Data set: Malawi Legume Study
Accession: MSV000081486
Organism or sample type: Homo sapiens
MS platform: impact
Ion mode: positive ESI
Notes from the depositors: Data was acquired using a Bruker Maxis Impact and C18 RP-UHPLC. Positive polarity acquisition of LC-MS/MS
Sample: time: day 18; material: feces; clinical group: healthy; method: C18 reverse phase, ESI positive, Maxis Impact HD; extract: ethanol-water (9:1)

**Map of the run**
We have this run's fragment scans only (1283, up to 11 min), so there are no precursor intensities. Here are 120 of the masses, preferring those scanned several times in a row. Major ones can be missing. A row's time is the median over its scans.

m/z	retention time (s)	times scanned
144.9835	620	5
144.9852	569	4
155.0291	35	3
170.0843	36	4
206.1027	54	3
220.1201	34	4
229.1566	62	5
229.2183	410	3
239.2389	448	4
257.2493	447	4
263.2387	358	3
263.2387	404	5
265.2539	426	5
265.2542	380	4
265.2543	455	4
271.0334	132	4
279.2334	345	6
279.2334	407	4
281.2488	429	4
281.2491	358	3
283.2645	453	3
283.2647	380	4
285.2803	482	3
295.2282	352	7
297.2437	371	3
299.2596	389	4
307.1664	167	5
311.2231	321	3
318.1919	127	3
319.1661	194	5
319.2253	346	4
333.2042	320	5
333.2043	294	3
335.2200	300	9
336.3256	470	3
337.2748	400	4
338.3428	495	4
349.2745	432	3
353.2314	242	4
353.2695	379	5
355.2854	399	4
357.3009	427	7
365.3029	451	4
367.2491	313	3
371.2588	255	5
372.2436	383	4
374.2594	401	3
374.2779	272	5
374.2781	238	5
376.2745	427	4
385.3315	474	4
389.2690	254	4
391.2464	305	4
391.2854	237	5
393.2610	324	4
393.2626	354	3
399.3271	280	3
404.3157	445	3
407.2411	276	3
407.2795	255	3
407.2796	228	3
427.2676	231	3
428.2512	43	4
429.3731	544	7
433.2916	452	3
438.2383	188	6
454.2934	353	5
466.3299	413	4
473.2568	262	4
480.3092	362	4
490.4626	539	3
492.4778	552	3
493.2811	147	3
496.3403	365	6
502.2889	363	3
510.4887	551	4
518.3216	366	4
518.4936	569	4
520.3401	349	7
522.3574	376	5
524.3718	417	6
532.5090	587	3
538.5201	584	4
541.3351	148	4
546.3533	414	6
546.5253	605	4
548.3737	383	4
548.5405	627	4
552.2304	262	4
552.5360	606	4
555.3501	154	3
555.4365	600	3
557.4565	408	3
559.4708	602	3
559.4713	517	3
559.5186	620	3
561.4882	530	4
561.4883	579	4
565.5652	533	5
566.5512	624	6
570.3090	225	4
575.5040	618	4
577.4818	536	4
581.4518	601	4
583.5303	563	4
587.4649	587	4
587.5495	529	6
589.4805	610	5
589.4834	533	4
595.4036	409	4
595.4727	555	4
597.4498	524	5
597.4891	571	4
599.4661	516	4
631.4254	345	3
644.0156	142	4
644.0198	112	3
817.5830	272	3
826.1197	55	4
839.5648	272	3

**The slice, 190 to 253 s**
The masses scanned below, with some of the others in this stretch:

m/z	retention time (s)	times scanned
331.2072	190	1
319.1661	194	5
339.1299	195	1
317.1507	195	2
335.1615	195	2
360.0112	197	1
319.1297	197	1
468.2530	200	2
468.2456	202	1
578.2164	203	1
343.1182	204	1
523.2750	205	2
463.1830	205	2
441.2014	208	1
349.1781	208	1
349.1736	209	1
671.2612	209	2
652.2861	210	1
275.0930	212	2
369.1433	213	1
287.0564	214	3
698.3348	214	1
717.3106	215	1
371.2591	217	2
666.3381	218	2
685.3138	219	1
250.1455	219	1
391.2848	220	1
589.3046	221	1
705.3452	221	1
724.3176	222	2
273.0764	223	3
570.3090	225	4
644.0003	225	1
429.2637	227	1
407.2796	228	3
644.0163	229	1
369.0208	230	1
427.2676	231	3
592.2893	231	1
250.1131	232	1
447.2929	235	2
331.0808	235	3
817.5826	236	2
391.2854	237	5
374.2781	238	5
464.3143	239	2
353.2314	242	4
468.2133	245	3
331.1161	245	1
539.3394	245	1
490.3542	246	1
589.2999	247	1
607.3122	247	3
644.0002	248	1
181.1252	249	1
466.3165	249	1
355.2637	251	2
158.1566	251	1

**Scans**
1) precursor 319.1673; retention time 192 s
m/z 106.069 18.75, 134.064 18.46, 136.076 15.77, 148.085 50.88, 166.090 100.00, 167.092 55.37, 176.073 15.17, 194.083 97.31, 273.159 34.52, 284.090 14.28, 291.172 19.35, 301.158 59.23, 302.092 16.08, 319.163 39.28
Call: Ion formula C17H23N2O4+; adduct and structure open. This scan alone may not settle the call.

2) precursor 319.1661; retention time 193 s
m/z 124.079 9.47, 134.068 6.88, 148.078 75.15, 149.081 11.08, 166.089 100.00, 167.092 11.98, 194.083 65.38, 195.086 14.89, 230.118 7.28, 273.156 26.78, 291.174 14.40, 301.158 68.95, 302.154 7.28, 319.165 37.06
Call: Ion formula C17H23N2O4+; adduct and structure open. This scan alone may not settle the call.

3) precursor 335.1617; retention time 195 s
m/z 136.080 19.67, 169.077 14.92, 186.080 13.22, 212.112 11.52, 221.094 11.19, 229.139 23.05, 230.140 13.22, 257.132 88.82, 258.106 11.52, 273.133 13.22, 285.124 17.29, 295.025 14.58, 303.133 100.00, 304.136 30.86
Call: Ion formula probably C17H23N2O5+. This scan alone may not settle the call. Much of the strong signal is not assigned to this ion.

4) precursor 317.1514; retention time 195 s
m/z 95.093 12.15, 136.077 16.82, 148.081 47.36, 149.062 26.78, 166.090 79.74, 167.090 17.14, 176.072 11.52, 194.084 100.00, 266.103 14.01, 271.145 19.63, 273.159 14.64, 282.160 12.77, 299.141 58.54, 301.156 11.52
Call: Ion formula probably C17H21N2O4+.

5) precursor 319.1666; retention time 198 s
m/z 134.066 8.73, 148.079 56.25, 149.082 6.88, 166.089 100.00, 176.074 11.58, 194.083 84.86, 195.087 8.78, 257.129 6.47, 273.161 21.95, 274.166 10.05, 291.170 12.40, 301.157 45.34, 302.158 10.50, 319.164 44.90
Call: Ion formula C17H23N2O4+; adduct and structure open. This scan alone may not settle the call. Much of the strong signal is not assigned to this ion.

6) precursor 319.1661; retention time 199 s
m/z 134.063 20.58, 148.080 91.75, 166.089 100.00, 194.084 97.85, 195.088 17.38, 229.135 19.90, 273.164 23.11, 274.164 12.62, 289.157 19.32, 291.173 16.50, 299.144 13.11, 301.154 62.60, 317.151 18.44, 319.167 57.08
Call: Ion formula C17H23N2O4+; adduct and structure open. This scan alone may not settle the call. Much of the strong signal is not assigned to this ion.

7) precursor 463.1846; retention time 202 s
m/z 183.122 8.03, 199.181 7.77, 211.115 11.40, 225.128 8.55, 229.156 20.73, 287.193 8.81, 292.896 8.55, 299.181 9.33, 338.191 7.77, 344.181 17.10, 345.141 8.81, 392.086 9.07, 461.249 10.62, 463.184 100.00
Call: Ion formula probably C24H28N2NaO6+. This scan alone may not settle the call.

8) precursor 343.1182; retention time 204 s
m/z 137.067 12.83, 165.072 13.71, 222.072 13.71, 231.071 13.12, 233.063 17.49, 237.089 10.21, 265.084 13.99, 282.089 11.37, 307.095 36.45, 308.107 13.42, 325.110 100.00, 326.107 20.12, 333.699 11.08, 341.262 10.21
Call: Ion formula C19H19O6+; adduct and structure open.
Peak formulas, by exact mass: 265.084 = C17H13O3+ (C2H6O3 lost); 307.095 = C19H15O4+ (2 H2O lost); 325.110 = C19H17O5+ (H2O lost)

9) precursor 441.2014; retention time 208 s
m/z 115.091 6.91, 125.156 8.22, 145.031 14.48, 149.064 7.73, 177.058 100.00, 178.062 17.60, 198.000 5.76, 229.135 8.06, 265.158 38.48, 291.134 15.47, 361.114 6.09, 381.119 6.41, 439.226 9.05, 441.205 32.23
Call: [M+H]+ of C24H28N2O6; probably Diferuloyl putrescine, COc1cc(C=CC(=O)NCCCCNC(=O)C=Cc2ccc(O)c(OC)c2)ccc1O or a near isomer. Likely class: Cinnamic acids and derivatives.
Possible structures for C24H28N2O6 [M+H]+ (probability): Diferuloyl putrescine, COc1cc(C=CC(=O)NCCCCNC(=O)C=Cc2ccc(O)c(OC)c2)ccc1O 45%; COc1ccc(C=CC(=O)NCCCCNC(=O)C=Cc2ccc(OC)c(O)c2)cc1O 10%; something else 45%
Peak formulas, by exact mass: 229.135 = C14H17N2O+; 265.158 = C19H21O+ (C5H8N2O5 lost); 291.134 = C15H19N2O4+ (C9H10O2 lost); 441.205 = precursor

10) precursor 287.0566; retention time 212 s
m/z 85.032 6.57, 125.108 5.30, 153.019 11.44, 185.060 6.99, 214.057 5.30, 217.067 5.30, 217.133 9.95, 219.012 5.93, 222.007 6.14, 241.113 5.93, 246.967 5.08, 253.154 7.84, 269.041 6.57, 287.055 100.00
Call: Ion formula probably C15H11O6+.

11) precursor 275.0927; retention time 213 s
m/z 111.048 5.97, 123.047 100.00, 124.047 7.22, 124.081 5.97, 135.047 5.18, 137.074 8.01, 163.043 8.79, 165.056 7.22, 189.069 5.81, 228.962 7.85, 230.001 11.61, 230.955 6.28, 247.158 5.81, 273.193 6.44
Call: Ion formula probably C15H15O5+. Much of the strong signal is not assigned to this ion.

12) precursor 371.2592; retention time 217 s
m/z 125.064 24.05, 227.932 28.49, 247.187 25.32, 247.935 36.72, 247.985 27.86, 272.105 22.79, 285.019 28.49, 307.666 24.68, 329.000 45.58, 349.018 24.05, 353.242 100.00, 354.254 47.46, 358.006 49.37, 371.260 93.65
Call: Ion formula C24H35O3+; adduct and structure open. This scan alone may not settle the call. Much of the strong signal is not assigned to this ion.

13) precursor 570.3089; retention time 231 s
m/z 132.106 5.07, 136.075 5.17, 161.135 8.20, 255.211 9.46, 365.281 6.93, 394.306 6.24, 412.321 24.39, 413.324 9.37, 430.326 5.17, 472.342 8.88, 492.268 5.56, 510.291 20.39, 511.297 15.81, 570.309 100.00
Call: Ion formula probably C29H48NO8S+. This scan alone may not settle the call.
Peak formulas, by exact mass: 136.075 = C8H10NO+; 161.135 = C9H21S+; 255.211 = C19H27+; 365.281 = C26H37O+; 412.321 = C27H42NO2+ (C2H6O6S lost); 472.342 = C29H46NO4+ (H2O4S lost); 510.291 = C27H44NO6S+ (C2H4O2 lost); 570.309 = precursor

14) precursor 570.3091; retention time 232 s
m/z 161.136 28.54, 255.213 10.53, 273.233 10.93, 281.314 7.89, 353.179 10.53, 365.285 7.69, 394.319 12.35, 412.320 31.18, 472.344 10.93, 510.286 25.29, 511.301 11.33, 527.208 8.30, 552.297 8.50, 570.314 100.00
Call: Ion formula probably C29H48NO8S+. This scan alone may not settle the call.
Peak formulas, by exact mass: 161.136 = C9H21S+; 353.179 = C19H29O4S+; 412.320 = C27H42NO2+ (C2H6O6S lost); 472.344 = C29H46NO4+ (H2O4S lost); 510.286 = C27H44NO6S+ (C2H4O2 lost); 552.297 = C29H46NO7S+ (H2O lost); 570.314 = precursor

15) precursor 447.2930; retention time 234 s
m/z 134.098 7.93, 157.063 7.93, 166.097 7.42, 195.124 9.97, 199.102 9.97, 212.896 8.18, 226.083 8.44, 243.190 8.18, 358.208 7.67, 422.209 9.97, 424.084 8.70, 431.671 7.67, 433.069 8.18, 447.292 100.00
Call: Ion formula probably C21H44NaO8+. This ion alone may not settle the call.

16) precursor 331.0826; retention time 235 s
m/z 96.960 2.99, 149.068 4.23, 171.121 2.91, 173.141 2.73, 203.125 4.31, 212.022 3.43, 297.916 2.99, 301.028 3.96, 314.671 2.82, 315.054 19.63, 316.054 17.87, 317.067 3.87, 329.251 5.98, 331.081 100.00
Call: Ion formula probably C17H15O7+.

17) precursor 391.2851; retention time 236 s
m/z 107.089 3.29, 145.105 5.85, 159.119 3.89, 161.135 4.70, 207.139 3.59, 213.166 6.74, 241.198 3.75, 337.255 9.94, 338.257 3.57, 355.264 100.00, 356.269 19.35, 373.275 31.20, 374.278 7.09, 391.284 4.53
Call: [M+H-H2O]+ of C24H40O5; probably cholic acid, CC(CCC(=O)O)C1CCC2C3C(O)CC4CC(O)CCC4(C)C3CC(O)C12C or a near isomer. Likely class: Steroids and steroid derivatives.
Possible structures (probability): cholic acid, CC(CCC(=O)O)C1CCC2C3C(O)CC4CC(O)CCC4(C)C3CC(O)C12C as [M+H-H2O]+ 36%; CC(CCC(=O)O)C1CCC2C3CCC4CC(O)CCC4(C)C34OC4CC12C as [M+H]+ 4%; 3beta-Hydroxy-11-oxo-5beta-cholan-24-oic Acid, CC(CCC(=O)O)C1CCC2C3CCC4CC(O)CCC4(C)C3C(=O)CC12C as [M+H]+ 4%; CC(CCC(=O)O)C1CCC2C3C(O)CC4CC(O)CCC4(C)C3C(O)CC12C as [M+H-H2O]+ 4%; 3alpha,12alpha,15alpha-Trihydroxy-5beta-cholan-24-oic Acid, CC(CCC(=O)O)C1CC(O)C2C3CCC4CC(O)CCC4(C)C3CC(O)C12C as [M+H-H2O]+ 4%; something else 48%
Peak formulas, by exact mass: 337.255 = C24H33O+ (3 H2O lost); 355.264 = C24H35O2+ (2 H2O lost); 373.275 = C24H37O3+ (H2O lost); 391.284 = precursor

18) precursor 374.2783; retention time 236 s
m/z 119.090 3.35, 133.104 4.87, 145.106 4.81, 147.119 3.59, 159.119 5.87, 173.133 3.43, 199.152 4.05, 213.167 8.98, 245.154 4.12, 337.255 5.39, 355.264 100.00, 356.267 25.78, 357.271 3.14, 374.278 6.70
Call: Formula candidates: C22H36N3O2+ 0.34. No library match.

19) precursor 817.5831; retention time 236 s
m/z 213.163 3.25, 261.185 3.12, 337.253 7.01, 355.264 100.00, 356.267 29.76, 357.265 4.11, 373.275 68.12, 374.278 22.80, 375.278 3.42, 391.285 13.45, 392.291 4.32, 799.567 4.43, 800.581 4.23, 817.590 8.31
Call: Appears at about the same time as scan 17, and the two masses fit one molecule, C24H40O5, as [M+H-H2O]+ there and [2M+H]+ here. That would make the ion C48H81O10+.
Peak formulas, by exact mass: 337.253 = C24H33O+; 355.264 = C24H35O2+; 357.265 = C20H37O5+; 373.275 = C24H37O3+; 391.285 = C24H39O4+; 799.567 = C48H79O9+ (H2O lost); 817.590 = precursor

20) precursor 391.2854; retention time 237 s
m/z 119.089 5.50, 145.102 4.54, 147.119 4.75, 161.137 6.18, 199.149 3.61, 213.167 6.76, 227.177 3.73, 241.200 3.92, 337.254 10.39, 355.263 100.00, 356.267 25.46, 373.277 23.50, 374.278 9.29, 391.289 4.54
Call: Ion formula C24H39O4+; adduct and structure open. This scan alone may not settle the call.
Peak formulas, by exact mass: 145.102 = C11H13+; 337.254 = C24H33O+ (3 H2O lost); 355.263 = C24H35O2+ (2 H2O lost); 373.277 = C24H37O3+ (H2O lost); 391.289 = precursor

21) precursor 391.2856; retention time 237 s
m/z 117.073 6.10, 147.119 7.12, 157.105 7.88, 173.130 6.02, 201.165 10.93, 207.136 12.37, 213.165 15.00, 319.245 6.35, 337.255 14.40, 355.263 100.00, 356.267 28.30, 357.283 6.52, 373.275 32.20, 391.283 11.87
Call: Ion formula C24H39O4+; adduct and structure open. This scan alone may not settle the call.
Peak formulas, by exact mass: 201.165 = C15H21+ (C9H18O4 lost); 207.136 = C13H19O2+ (C11H20O2 lost); 213.165 = C16H21+ (C8H18O4 lost); 337.255 = C24H33O+ (3 H2O lost); 355.263 = C24H35O2+ (2 H2O lost); 373.275 = C24H37O3+ (H2O lost); 391.283 = precursor

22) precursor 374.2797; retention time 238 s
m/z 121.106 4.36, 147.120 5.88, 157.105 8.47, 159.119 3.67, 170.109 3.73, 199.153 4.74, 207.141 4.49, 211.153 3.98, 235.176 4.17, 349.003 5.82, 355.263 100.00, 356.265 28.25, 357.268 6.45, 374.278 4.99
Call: Formula candidates: C22H36N3O2+ 0.37. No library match.

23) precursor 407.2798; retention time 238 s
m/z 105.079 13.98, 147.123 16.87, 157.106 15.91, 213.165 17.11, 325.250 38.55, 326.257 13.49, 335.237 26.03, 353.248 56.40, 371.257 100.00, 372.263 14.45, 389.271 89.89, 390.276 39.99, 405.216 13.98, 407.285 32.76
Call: Ion formula C24H39O5+; adduct and structure open. Likely class: Steroids and steroid derivatives.
Peak formulas, by exact mass: 213.165 = C16H21+ (C8H18O5 lost); 335.237 = C24H31O+; 353.248 = C24H33O2+ (3 H2O lost); 371.257 = C24H35O3+ (2 H2O lost); 389.271 = C24H37O4+ (H2O lost)

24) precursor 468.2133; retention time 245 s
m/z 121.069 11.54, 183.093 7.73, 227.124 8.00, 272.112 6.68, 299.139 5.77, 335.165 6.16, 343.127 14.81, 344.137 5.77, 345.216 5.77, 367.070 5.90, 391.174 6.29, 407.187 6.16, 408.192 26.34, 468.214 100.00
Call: Neutral losses: C2H4O2 to 408.192. Formula: undetermined. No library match.

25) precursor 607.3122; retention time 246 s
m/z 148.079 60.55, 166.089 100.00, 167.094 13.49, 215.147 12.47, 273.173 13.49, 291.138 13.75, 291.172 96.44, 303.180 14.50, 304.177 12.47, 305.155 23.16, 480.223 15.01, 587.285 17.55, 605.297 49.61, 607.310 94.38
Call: Ion formula probably C33H43N4O7+. This scan alone may not settle the call.

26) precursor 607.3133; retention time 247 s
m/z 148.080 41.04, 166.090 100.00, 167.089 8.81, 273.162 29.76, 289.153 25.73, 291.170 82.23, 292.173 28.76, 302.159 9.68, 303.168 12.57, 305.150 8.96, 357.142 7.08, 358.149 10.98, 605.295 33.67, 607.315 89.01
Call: Ion formula probably C33H43N4O7+. Likely class: Tetrapyrroles and derivatives.
Peak formulas, by exact mass: 291.170 = C16H23N2O3+; 302.159 = C14H24NO6+; 305.150 = C16H21N2O4+; 607.315 = precursor

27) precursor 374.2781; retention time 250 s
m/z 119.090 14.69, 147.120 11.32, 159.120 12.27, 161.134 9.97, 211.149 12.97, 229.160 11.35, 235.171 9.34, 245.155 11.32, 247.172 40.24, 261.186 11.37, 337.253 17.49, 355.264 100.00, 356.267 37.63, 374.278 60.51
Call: Formula candidates: C22H36N3O2+ 0.57. If right, neutral C22H35N3O2, [M+H]+. If C22H36N3O2+: fragment formulas: 261.186 C17H25O2+, 247.172 C16H23O2+, 245.155 C16H21O2+, 235.171 C15H23O2+, 229.160 C16H21O+, 211.149 C16H19+. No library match.

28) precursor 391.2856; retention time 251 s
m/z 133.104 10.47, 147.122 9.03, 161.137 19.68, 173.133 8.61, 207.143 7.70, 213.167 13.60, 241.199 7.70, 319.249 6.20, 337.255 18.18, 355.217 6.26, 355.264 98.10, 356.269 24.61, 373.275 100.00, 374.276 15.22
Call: [M+H-H2O]+ of C24H40O5. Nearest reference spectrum cholic acid, CC(CCC(=O)O)C1CCC2C3C(O)CC4CC(O)CCC4(C)C3CC(O)C12C; the fit is partial, so an isomer is as likely. Compound class: Lipids and lipid-like molecules / Steroids and steroid derivatives.
Peak formulas, by exact mass: 173.133 = C13H17+; 337.255 = C24H33O+ (3 H2O lost); 355.264 = C24H35O2+ (2 H2O lost); 373.275 = C24H37O3+ (H2O lost)

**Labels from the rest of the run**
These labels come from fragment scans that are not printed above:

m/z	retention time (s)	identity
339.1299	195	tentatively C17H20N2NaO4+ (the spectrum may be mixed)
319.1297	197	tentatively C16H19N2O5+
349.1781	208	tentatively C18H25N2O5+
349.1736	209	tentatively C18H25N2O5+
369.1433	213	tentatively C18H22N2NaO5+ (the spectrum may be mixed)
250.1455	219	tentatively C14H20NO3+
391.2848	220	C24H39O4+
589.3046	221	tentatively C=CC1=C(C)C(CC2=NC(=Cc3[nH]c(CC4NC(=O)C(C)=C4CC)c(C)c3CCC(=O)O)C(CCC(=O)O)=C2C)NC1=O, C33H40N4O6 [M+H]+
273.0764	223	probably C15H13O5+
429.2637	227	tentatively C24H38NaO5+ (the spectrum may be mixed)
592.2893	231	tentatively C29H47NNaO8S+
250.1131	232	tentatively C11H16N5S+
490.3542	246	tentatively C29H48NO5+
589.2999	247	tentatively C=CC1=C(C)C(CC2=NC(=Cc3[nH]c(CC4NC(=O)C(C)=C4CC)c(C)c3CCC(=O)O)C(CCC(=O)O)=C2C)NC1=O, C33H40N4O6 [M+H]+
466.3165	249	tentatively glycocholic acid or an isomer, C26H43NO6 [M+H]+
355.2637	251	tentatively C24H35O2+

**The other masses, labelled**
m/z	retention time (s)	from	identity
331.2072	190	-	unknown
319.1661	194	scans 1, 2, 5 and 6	probably C17H23N2O4+
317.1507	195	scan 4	tentatively C17H21N2O4+
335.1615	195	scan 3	tentatively C17H23N2O5+ (the spectrum may be mixed)
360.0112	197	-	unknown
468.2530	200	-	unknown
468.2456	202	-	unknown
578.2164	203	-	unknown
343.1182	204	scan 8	C19H19O6+
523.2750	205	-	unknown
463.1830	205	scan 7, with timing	probably [M+Na]+ of the molecule that gives 441.2014 (likely Diferuloyl putrescine or an isomer)
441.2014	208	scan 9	likely Diferuloyl putrescine or an isomer, C24H28N2O6 [M+H]+
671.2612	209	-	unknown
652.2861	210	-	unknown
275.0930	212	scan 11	tentatively C15H15O5+ (the spectrum may be mixed)
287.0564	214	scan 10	tentatively C15H11O6+
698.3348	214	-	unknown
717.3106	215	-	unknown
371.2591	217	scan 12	probably C24H35O3+ (the spectrum may be mixed)
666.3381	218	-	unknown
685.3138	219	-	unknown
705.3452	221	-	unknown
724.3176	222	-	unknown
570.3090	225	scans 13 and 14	tentatively C29H48NO8S+
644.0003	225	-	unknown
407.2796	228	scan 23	C24H39O5+
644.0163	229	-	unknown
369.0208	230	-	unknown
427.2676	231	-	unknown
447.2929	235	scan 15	tentatively C21H44NaO8+
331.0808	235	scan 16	tentatively C17H15O7+
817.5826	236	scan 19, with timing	probably [2M+H]+ of the molecule that gives 391.2854 (likely cholic acid or an isomer)
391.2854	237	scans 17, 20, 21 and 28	likely cholic acid or an isomer, C24H40O5 [M+H-H2O]+
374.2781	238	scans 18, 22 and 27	unknown
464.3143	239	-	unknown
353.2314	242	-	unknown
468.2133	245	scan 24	unknown
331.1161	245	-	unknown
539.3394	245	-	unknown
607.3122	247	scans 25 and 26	tentatively C33H43N4O7+
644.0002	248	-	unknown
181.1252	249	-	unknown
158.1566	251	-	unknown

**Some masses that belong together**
- At 208 s, 2 masses probably come from one molecule, likely Diferuloyl putrescine or an isomer (C24H28N2O6): 441.2014 [M+H]+ and 463.1830 [M+Na]+.
- At 237 s, 2 masses probably come from one molecule, likely cholic acid or an isomer (C24H40O5): 391.2854 [M+H-H2O]+ and 817.5826 [2M+H]+.